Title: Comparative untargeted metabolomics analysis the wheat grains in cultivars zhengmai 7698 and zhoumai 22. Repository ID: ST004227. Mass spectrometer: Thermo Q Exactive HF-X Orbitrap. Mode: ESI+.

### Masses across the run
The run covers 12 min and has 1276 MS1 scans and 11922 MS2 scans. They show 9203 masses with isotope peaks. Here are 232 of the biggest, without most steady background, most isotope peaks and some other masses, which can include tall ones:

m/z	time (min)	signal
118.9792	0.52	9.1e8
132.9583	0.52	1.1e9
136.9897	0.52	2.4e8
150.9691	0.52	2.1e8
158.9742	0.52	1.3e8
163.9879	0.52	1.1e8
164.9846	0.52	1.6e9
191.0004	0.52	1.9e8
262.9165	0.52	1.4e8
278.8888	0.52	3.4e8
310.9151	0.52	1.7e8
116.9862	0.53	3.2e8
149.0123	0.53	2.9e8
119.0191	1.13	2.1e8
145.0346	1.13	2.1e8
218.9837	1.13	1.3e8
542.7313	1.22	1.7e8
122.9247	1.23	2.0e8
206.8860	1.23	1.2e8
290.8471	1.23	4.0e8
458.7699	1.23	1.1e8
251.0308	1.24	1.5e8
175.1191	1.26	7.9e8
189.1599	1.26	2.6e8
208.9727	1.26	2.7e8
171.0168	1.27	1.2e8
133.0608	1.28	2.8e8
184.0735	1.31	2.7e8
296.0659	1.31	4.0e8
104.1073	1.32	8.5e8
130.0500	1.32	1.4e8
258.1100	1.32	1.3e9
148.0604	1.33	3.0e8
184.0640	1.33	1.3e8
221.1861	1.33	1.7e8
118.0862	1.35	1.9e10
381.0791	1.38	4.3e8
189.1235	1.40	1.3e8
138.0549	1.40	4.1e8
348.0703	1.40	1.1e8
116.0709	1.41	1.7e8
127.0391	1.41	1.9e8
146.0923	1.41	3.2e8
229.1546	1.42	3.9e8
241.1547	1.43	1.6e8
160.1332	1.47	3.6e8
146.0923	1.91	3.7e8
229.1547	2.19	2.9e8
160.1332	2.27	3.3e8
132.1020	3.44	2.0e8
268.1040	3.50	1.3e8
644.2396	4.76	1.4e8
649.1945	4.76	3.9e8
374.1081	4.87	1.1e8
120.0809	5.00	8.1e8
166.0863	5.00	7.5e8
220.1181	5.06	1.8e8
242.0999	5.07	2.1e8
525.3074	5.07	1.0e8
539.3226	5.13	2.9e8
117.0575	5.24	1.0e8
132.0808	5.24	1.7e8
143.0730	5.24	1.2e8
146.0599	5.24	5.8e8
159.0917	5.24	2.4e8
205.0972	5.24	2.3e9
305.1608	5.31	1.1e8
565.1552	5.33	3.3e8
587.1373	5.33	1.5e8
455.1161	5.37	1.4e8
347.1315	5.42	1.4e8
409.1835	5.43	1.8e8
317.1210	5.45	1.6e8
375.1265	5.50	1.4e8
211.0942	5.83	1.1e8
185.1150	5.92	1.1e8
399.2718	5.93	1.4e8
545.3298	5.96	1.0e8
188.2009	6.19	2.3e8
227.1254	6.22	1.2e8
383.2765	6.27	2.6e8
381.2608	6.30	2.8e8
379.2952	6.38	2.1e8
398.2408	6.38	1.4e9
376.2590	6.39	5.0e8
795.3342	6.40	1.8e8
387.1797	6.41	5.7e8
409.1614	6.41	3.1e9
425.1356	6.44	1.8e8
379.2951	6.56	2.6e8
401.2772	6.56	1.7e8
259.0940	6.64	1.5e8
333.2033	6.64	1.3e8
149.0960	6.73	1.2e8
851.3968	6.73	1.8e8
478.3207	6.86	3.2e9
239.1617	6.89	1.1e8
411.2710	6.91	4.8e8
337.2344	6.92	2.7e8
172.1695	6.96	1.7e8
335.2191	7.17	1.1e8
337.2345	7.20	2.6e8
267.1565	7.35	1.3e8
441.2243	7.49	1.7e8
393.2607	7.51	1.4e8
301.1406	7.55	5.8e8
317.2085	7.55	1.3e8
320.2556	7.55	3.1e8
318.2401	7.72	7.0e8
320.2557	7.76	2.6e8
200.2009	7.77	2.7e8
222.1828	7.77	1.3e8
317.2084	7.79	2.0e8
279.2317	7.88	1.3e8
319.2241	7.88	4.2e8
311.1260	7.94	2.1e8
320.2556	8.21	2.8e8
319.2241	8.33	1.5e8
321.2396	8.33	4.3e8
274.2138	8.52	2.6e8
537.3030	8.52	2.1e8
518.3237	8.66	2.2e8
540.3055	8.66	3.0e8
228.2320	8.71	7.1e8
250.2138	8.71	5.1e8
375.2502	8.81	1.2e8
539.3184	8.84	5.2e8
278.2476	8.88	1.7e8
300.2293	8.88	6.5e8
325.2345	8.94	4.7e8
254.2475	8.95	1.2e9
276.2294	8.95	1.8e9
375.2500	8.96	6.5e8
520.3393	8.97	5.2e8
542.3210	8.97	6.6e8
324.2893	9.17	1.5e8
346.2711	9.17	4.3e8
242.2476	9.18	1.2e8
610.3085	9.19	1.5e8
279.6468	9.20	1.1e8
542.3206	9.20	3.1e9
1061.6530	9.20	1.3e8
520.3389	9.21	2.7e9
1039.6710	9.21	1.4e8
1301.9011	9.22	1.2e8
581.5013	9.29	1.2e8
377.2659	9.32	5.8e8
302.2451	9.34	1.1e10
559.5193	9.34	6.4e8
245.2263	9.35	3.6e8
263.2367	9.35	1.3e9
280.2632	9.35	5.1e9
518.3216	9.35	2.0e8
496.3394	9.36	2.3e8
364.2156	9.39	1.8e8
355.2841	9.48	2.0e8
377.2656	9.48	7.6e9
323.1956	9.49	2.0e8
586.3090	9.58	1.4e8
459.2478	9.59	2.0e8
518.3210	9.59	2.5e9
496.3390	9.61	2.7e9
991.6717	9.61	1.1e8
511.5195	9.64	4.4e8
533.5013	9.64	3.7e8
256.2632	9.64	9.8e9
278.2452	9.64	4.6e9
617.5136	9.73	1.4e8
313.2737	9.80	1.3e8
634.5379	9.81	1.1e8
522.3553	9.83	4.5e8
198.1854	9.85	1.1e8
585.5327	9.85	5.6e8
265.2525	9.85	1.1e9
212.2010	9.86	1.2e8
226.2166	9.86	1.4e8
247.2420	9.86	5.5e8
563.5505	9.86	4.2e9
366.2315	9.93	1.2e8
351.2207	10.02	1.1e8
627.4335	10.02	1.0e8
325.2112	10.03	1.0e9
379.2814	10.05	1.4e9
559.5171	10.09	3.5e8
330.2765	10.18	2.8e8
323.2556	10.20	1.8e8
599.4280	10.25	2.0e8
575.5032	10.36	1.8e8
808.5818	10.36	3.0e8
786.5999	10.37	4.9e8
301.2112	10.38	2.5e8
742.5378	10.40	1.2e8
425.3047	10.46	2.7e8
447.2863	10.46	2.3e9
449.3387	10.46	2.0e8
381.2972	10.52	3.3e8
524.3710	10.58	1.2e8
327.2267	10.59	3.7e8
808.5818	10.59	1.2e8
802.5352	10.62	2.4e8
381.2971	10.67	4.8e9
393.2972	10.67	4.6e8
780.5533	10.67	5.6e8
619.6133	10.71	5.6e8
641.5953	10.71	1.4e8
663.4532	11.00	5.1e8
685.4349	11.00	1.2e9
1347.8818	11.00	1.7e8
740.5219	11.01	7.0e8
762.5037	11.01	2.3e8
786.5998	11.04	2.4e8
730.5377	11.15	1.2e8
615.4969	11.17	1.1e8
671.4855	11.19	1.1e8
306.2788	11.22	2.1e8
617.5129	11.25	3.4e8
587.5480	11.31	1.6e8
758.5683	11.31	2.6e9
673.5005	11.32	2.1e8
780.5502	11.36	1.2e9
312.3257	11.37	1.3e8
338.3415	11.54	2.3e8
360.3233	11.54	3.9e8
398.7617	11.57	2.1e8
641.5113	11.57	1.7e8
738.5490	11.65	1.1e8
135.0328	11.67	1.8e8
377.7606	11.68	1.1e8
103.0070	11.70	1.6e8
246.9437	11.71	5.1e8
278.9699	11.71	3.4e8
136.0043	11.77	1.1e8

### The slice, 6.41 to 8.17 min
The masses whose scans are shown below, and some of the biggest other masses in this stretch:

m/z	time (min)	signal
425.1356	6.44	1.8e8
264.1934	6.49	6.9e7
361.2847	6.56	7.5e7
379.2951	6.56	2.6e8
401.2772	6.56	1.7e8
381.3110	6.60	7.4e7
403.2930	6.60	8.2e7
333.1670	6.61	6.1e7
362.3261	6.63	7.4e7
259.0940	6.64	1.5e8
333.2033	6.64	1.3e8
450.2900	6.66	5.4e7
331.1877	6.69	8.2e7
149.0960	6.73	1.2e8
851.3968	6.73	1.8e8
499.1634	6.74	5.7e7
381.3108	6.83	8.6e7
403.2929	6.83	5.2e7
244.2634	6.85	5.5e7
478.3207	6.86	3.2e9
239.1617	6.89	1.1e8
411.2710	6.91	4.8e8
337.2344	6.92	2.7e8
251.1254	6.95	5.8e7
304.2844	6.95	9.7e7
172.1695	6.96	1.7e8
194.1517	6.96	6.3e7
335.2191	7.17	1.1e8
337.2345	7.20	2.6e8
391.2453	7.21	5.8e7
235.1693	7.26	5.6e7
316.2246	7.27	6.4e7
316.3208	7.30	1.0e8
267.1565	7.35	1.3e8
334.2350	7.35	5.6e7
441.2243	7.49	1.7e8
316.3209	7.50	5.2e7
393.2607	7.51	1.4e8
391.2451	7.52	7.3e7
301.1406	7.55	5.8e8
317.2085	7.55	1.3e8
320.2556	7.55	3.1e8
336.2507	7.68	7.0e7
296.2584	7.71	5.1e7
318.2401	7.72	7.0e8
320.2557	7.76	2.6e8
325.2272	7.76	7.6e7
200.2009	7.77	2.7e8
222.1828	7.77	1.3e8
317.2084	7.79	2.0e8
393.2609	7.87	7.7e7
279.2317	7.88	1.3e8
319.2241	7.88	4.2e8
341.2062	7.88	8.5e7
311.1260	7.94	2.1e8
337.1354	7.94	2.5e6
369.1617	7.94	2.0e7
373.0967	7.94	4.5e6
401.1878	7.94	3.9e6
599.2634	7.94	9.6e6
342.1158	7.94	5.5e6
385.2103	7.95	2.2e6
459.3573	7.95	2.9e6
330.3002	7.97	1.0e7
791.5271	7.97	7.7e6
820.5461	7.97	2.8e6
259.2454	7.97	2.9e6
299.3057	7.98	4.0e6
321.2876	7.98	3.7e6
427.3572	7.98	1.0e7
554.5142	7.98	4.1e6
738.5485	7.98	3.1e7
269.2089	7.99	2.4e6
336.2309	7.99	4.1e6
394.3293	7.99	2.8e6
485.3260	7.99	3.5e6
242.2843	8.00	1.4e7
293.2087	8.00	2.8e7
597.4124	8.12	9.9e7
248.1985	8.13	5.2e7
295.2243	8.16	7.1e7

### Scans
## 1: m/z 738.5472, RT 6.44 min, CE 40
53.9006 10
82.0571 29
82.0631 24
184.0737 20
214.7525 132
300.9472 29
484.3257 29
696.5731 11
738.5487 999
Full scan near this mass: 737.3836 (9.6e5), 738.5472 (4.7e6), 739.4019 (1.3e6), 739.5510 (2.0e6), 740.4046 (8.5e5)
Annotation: Ion formula probably C40H77NNaO9+. This scan alone may not settle the call.

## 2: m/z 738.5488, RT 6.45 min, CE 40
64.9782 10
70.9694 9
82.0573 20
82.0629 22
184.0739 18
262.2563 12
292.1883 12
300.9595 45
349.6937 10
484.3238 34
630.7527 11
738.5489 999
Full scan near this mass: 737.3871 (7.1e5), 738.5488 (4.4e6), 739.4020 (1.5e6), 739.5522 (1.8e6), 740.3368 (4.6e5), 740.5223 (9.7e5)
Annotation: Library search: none. Ranked ion formulas (unconfirmed): C40H77NNaO9+, score 0.16.

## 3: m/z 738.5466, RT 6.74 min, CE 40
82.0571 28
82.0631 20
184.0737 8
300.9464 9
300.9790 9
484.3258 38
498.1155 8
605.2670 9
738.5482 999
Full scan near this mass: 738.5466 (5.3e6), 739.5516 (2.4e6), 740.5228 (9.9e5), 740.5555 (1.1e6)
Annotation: Likely the lipid HexCer 34:1;O3 (C40H77NO9, [M+Na]+). This scan alone may not settle the call. (p = 0.78).
Peaks:
- 82.0631 C3H9NNa+
- 484.3258 C24H47NNaO7+
- 738.5482 C40H77NNaO9+ (precursor)

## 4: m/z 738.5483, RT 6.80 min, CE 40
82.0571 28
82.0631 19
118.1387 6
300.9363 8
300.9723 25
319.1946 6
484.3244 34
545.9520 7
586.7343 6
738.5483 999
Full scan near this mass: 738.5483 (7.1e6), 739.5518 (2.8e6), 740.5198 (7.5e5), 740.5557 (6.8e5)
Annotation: Ion formula probably C40H77NNaO9+. This scan alone may not settle the call.

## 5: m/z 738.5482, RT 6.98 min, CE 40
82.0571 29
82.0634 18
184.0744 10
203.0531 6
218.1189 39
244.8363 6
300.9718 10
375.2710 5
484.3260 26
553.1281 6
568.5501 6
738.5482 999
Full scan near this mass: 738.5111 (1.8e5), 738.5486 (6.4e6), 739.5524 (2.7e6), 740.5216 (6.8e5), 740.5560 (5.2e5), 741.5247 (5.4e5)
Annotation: Likely the lipid HexCer 34:1;O3 (C40H77NO9, [M+Na]+). This scan alone may not settle the call. (p = 0.78).
Peaks:
- 82.0634 C3H9NNa+
- 203.0531 C6H12NaO6+
- 218.1189 C13H16NO2+
- 484.3260 C24H47NNaO7+
- 738.5482 C40H77NNaO9+ (precursor)

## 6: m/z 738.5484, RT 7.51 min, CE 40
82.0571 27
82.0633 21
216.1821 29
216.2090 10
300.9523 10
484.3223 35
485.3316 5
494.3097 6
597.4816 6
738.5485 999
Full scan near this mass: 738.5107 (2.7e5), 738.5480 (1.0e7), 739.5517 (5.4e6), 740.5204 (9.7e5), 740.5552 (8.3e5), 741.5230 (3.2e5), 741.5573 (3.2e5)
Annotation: Ion formula probably C40H77NNaO9+. This scan alone may not settle the call.

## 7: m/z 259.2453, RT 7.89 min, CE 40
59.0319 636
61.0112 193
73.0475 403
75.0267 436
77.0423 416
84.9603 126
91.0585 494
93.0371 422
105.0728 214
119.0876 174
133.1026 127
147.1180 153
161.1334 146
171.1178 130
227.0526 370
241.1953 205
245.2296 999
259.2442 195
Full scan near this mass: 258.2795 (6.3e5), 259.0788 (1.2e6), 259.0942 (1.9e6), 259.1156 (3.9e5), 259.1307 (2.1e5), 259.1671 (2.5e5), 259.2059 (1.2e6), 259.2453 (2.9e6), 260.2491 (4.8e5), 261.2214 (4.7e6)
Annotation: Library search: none. No confident formula. The spectrum may be mixed.

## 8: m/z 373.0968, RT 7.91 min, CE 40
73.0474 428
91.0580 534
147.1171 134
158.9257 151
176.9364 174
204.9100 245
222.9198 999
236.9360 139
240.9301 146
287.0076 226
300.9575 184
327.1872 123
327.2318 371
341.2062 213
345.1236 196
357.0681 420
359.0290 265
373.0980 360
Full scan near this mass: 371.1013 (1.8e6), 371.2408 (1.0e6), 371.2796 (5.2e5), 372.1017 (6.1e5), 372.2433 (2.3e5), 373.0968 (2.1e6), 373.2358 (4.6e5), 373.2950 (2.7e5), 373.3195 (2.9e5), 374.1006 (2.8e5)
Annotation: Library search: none. No confident formula. By mass alone: 147.1171 C11H15+.

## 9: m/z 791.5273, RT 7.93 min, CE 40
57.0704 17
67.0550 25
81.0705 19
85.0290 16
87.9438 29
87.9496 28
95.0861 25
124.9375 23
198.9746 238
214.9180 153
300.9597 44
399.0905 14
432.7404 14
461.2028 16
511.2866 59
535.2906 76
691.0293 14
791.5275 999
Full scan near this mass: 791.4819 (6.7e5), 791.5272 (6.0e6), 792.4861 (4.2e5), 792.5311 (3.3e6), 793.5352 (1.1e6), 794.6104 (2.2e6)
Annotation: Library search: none. No confident formula. By mass alone: 95.0861 C7H11+, 85.0290 C4H5O2+, 81.0705 C6H9+, 67.0550 C5H7+, 57.0704 C4H9+.

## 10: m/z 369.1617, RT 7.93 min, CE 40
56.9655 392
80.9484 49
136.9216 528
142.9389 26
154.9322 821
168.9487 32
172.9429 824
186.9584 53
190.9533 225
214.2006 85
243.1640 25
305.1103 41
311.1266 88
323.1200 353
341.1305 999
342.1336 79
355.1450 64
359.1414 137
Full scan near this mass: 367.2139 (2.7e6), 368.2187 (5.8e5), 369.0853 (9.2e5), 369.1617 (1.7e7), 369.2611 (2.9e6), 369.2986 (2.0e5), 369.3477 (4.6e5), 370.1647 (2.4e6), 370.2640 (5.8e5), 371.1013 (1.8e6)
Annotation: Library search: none. No confident formula. Precursor loses C2H4 to 341.1305, C2H6O to 323.1200.

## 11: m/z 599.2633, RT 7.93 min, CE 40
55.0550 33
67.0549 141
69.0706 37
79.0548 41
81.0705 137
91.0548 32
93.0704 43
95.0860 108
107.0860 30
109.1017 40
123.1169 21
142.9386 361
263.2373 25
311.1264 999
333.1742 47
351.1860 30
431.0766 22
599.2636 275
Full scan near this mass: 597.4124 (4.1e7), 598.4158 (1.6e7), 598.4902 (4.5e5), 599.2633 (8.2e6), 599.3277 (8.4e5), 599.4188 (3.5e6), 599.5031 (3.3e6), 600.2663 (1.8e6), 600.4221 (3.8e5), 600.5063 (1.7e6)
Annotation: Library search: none. No confident formula. By mass alone: 95.0860 C7H11+, 81.0705 C6H9+, 67.0549 C5H7+.

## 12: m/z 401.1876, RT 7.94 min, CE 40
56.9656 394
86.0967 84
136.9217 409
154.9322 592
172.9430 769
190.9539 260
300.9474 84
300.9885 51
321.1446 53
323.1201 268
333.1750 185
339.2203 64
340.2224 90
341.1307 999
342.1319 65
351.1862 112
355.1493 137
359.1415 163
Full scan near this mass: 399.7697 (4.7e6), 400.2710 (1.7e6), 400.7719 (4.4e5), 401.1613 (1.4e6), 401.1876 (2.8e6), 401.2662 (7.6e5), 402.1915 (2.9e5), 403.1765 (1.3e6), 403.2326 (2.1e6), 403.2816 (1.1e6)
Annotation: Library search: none. No confident formula. Precursor loses C3H6 to 359.1415. By mass alone: 86.0967 C5H12N+.

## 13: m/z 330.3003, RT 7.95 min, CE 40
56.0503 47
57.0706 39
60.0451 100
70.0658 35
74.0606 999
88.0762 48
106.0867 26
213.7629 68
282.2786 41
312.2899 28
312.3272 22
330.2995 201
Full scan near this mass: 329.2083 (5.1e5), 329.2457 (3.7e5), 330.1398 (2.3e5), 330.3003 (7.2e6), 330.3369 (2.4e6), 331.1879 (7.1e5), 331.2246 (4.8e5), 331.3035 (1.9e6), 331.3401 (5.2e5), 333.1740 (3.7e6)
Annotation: Composition C19H40NO3+; not identified further. (p = 1.00).
Peaks:
- 56.0503 C3H6N+
- 60.0451 C2H6NO+
- 74.0606 C3H8NO+
- 88.0762 C4H10NO+
- 330.2995 C19H40NO3+ (precursor)

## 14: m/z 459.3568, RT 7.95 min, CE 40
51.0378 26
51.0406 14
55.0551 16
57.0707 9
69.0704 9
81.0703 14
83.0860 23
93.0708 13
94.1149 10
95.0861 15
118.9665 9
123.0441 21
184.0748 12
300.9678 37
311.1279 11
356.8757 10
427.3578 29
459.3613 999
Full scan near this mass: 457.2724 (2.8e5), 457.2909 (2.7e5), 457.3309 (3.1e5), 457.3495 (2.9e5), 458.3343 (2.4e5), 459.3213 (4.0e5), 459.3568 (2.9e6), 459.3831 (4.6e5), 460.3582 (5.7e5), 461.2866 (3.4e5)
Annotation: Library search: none. No confident formula. By mass alone: 95.0861 C7H11+, 93.0708 C7H9+, 83.0860 C6H11+, 81.0703 C6H9+, 69.0704 C5H9+, 57.0707 C4H9+.

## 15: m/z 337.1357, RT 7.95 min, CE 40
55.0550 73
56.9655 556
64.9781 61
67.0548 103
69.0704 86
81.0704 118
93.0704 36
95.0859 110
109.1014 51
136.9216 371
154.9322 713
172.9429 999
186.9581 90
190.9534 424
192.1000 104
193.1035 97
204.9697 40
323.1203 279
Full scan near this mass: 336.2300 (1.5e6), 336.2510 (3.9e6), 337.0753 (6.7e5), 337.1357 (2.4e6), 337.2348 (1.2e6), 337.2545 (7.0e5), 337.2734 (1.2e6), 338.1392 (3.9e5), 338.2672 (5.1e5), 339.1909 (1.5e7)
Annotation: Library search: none. No confident formula. By mass alone: 109.1014 C8H13+, 95.0859 C7H11+, 81.0704 C6H9+, 69.0704 C5H9+, 67.0548 C5H7+, 55.0550 C4H7+. The spectrum may be mixed.

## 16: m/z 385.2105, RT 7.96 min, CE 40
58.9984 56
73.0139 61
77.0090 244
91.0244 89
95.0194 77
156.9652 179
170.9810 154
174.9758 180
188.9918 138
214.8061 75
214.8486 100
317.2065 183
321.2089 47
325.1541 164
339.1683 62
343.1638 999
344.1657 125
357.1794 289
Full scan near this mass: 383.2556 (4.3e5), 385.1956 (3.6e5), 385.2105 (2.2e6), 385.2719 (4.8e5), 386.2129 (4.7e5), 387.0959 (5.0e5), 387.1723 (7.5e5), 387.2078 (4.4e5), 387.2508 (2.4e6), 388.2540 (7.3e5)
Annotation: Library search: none. No confident formula. Precursor loses C2H4 to 357.1794, C3H6 to 343.1638.

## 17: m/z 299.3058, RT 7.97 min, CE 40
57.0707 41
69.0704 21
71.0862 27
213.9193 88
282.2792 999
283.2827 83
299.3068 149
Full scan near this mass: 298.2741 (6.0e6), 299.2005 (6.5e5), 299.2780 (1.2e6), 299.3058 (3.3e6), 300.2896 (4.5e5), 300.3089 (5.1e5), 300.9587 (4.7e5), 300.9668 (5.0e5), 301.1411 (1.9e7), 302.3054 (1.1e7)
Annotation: Tentatively N-(2-aminoethyl)hexadecanamide, CCCCCCCCCCCCCCCC(=O)NCCN or a related isomer (C18H38N2O, [M+H]+). (p = 0.58).
Peaks:
- 57.0707 C4H9+
- 282.2792 C18H36NO+ loss of NH3
- 299.3068 C18H39N2O+ (precursor)

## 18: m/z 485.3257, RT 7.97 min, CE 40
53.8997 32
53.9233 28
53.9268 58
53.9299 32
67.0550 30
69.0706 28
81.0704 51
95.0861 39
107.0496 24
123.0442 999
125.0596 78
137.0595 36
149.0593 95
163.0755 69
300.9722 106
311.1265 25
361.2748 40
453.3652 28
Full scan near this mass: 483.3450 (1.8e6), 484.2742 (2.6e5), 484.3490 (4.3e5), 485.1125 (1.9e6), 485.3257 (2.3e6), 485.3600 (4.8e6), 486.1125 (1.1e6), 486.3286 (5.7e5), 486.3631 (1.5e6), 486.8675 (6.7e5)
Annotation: C30H45O5+; most likely C30H44O5 as [M+H]+. No structure assigned. (p = 0.84) The spectrum may be mixed.
Peaks:
- 81.0704 C6H9+
- 123.0442 C7H7O2+
- 125.0596 C7H9O2+
- 149.0593 C9H9O2+
- 163.0755 C10H11O2+
- 361.2748 C23H37O3+ loss of C7H8O2

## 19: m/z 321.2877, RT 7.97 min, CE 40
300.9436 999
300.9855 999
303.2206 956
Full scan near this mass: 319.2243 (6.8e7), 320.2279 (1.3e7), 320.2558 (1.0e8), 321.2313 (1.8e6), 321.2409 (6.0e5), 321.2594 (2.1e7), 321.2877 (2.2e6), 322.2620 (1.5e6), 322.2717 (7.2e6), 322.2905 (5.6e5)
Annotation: Appears at about the same time as scan 17, and together they fit one molecule, C18H38N2O, as [M+H]+ there and [M+Na]+ here. The ion is then C18H38N2NaO+.

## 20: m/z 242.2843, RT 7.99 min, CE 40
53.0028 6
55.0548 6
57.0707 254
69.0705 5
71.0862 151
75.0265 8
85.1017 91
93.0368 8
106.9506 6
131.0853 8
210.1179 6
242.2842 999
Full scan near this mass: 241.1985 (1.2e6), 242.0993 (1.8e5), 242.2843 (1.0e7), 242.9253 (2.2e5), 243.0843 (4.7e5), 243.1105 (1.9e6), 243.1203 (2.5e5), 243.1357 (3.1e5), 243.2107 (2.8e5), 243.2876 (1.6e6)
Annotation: Composition C16H36N+; not identified further. (p = 1.00). Class: Organonitrogen compounds.
Peaks:
- 57.0707 C4H9+ loss of C12H27N
- 71.0862 C5H11+ loss of C11H25N
- 85.1017 C6H13+ loss of C10H23N
- 242.2842 C16H36N+ (precursor)

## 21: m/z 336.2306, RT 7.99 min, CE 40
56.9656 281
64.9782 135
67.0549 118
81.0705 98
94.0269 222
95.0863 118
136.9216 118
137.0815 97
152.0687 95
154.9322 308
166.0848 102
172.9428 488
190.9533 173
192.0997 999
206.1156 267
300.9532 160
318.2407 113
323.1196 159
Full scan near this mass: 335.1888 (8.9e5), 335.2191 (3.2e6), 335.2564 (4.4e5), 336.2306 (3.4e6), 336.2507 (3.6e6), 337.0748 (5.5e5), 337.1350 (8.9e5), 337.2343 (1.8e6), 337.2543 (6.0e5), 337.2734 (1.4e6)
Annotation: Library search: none. No confident formula. By mass alone: 95.0863 C7H11+, 81.0705 C6H9+, 67.0549 C5H7+. The spectrum may be mixed.

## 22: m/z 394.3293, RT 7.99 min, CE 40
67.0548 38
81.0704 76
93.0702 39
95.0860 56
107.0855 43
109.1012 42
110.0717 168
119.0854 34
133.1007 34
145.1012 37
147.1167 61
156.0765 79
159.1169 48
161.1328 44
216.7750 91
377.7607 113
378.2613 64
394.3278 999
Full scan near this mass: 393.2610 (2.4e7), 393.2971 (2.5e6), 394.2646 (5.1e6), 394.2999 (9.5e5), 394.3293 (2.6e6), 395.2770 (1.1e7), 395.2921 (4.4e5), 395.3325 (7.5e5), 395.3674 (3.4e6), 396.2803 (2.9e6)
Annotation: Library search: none. No confident formula. By mass alone: 161.1328 C12H17+, 159.1169 C12H15+, 147.1167 C11H15+, 145.1012 C11H13+, 119.0854 C9H11+, 110.0717 C5H8N3+, 109.1012 C8H13+, 107.0855 C8H11+, 95.0860 C7H11+, 93.0702 C7H9+, 81.0704 C6H9+, 67.0548 C5H7+. Commonly read as 110.0717 (histidine immonium), though other structures fit. The spectrum may be mixed.

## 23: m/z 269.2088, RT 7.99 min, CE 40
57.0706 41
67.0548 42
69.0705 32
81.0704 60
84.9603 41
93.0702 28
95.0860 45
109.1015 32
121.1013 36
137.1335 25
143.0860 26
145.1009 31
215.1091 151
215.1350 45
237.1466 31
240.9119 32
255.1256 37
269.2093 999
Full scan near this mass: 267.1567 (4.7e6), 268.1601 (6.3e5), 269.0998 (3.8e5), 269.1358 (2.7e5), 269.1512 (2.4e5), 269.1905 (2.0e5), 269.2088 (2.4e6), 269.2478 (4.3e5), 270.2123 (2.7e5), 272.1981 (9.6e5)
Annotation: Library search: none. No confident formula. By mass alone: 69.0705 C5H9+, 67.0548 C5H7+, 57.0706 C4H9+.

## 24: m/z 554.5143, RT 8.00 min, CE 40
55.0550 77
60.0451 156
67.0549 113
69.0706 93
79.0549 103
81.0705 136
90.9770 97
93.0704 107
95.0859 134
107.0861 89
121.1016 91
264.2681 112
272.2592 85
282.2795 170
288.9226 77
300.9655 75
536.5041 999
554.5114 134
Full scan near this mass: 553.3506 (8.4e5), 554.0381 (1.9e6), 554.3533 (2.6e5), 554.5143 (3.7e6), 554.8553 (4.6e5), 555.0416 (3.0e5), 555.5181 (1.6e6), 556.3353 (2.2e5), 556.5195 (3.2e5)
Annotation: Likely the lipid Cer 34:1;O3 (C34H67NO4, [M+H]+). (p = 0.83).
Peaks:
- 55.0550 C4H7+
- 60.0451 C2H6NO+
- 67.0549 C5H7+
- 69.0706 C5H9+
- 79.0549 C6H7+
- 81.0705 C6H9+
- 93.0704 C7H9+
- 95.0859 C7H11+
- 107.0861 C8H11+
- 121.1016 C9H13+
- 272.2592 C16H34NO2+
- 282.2795 C18H36NO+
- 536.5041 C34H66NO3+ loss of H2O
- 554.5114 C34H68NO4+ (precursor)

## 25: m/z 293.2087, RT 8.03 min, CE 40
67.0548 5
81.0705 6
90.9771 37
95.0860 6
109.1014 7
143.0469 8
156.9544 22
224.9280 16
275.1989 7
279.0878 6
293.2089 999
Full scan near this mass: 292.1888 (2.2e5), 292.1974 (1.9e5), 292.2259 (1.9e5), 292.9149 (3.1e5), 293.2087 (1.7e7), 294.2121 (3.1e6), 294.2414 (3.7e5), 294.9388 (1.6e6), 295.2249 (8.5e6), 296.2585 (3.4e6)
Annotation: Ion formula probably C16H30NaO3+. This ion alone may not settle the call.

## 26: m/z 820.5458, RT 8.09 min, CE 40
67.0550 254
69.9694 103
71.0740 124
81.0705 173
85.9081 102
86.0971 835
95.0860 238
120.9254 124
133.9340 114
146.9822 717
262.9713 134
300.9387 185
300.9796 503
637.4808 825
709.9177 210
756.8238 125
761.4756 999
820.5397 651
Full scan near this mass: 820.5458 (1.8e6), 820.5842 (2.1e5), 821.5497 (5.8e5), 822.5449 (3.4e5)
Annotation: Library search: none. No confident formula. Precursor loses C3H9N to 761.4756. By mass alone: 95.0860 C7H11+, 86.0971 C5H12N+, 81.0705 C6H9+, 67.0550 C5H7+. Commonly read as 86.0971 (leucine or isoleucine immonium), though other structures fit.

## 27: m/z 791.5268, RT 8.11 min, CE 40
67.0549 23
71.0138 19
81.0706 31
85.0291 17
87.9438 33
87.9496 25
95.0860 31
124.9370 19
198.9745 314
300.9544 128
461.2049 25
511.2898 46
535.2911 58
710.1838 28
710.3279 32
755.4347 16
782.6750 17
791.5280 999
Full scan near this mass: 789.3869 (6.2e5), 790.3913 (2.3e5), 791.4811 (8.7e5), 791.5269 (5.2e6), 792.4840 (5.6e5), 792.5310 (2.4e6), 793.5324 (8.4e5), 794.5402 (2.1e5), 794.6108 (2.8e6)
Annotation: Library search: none. No confident formula. By mass alone: 95.0860 C7H11+, 85.0291 C4H5O2+, 81.0706 C6H9+, 67.0549 C5H7+.

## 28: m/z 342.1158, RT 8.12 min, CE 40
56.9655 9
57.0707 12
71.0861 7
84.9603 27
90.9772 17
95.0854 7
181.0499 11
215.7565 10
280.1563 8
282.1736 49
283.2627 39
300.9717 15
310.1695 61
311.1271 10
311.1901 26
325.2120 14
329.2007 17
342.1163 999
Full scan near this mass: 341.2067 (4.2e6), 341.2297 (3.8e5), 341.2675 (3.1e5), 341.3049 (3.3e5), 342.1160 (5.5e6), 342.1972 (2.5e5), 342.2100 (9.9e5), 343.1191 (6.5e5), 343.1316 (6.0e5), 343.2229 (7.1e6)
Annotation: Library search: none. No confident formula. By mass alone: 95.0854 C7H11+, 71.0861 C5H11+, 57.0707 C4H9+.

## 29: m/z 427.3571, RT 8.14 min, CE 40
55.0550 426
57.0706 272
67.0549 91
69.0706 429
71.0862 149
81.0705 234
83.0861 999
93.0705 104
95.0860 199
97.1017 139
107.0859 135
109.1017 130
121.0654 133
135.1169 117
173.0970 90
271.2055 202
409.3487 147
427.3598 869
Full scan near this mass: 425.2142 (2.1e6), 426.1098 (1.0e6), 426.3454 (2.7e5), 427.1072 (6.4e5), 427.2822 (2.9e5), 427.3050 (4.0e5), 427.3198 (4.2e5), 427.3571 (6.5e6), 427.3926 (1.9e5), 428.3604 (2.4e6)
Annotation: C29H47O2+; most likely C29H46O2 as [M+H]+. No structure assigned. (p = 0.92). Class: Steroids and steroid derivatives.
Structure candidates for C29H46O2 [M+H]+, most likely first:
- 6-Hydroxystigmasta-4,22-dien-3-one, CCC(C=CC(C)C1CCC2C3CC(O)C4=CC(=O)CCC4(C)C3CCC12C)C(C)C: 0.10
- 7-Oxostigmasterol, CCC(C=CC(C)C1CCC2C3C(=O)C=C4CC(O)CCC4(C)C3CCC12C)C(C)C: 0.10
- CCC(C=CC(C)C1CCC2C3CC(=O)C4CC5OC5CC4(C)C3CCC12C)C(C)C: 0.07
- CCC(C=CC(C)C1CCC2C3CC=C4CC(O)CC(=O)C4(C)C3CCC12C)C(C)C: 0.04
- something else: 0.69
Peaks:
- 55.0550 C4H7+
- 57.0706 C4H9+
- 67.0549 C5H7+
- 69.0706 C5H9+
- 71.0862 C5H11+
- 81.0705 C6H9+
- 83.0861 C6H11+
- 93.0705 C7H9+
- 95.0860 C7H11+
- 97.1017 C7H13+
- 107.0859 C8H11+
- 109.1017 C8H13+
- 121.0654 C8H9O+
- 135.1169 C10H15+
- 173.0970 C12H13O+
- 271.2055 C19H27O+ loss of C10H20O
- 409.3487 C29H45O+ loss of H2O
- 427.3598 C29H47O2+ (precursor)

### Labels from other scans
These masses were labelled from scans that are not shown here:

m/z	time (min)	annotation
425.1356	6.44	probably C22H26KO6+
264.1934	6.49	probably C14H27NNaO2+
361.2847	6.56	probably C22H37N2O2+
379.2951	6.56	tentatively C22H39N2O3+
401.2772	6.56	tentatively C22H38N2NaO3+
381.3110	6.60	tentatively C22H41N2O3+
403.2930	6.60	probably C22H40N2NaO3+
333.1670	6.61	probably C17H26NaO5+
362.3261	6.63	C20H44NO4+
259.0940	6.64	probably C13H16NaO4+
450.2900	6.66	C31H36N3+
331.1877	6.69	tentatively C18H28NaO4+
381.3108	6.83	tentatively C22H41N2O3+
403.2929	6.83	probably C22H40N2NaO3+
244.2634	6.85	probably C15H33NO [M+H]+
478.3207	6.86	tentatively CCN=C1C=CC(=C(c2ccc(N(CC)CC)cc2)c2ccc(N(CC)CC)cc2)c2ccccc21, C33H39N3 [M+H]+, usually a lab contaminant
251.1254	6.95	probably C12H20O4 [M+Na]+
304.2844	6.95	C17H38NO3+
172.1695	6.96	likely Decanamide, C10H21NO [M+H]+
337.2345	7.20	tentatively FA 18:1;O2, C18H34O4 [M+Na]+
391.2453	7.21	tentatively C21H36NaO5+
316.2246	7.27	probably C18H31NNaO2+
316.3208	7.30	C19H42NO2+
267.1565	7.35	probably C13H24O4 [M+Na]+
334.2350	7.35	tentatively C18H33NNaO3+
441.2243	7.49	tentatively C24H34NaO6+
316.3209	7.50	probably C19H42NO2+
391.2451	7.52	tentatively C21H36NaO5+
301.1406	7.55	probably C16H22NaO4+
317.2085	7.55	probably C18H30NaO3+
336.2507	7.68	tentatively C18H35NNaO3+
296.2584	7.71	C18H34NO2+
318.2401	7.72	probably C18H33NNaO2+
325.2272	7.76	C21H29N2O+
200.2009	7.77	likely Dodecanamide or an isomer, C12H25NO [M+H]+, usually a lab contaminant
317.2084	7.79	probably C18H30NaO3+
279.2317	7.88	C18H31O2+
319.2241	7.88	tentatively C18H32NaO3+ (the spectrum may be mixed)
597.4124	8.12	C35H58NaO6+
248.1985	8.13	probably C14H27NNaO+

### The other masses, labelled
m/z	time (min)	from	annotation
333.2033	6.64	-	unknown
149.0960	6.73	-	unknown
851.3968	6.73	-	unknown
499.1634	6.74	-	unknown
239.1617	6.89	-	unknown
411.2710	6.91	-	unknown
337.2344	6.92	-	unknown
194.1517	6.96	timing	probably [M+Na]+ of the molecule that gives 172.1695 (likely Decanamide)
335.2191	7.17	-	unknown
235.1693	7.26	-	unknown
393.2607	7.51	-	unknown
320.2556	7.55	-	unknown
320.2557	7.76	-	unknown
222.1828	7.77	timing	probably [M+Na]+ of the molecule that gives 200.2009 (likely Dodecanamide or an isomer), usually a lab contaminant
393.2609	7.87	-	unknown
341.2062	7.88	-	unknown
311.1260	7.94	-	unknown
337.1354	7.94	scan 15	unknown
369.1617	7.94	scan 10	unknown
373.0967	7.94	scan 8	unknown
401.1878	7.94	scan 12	unknown
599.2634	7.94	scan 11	unknown
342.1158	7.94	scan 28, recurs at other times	unknown (perhaps background, or a peak's tail)
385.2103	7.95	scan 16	unknown
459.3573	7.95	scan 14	unknown
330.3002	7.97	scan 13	C19H40NO3+
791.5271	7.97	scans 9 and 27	unknown
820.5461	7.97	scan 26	unknown
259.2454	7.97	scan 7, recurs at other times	unknown (perhaps background, or a peak's tail)
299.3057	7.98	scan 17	tentatively N-(2-aminoethyl)hexadecanamide or an isomer, C18H38N2O [M+H]+, usually a lab contaminant
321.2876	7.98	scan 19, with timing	probably [M+Na]+ of the molecule that gives 299.3057 (tentatively N-(2-aminoethyl)hexadecanamide or an isomer), usually a lab contaminant
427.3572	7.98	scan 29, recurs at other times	probably C29H46O2 [M+H]+ (perhaps background, or a peak's tail)
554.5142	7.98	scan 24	likely Cer 34:1;O3, C34H67NO4 [M+H]+
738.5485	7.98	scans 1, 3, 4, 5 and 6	likely HexCer 34:1;O3, C40H77NO9 [M+Na]+
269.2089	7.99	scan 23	unknown
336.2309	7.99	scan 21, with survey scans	probably an isotope peak of 334.2352
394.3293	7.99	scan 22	unknown
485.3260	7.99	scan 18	probably C30H44O5 [M+H]+ (the spectrum may be mixed)
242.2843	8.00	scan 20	C16H36N+
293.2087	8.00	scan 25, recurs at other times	tentatively C16H30NaO3+ (perhaps background, or a peak's tail)
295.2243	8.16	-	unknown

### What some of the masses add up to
- At 6.96 min, 2 masses probably come from one molecule, likely Decanamide (C10H21NO): 172.1695 [M+H]+ and 194.1517 [M+Na]+.
- At 7.77 min, 2 masses probably come from one molecule, likely Dodecanamide or an isomer (C12H25NO), usually a lab contaminant: 200.2009 [M+H]+ and 222.1828 [M+Na]+.
- At 7.98 min, 2 masses probably come from one molecule, tentatively N-(2-aminoethyl)hexadecanamide or an isomer (C18H38N2O), usually a lab contaminant: 299.3057 [M+H]+ and 321.2876 [M+Na]+.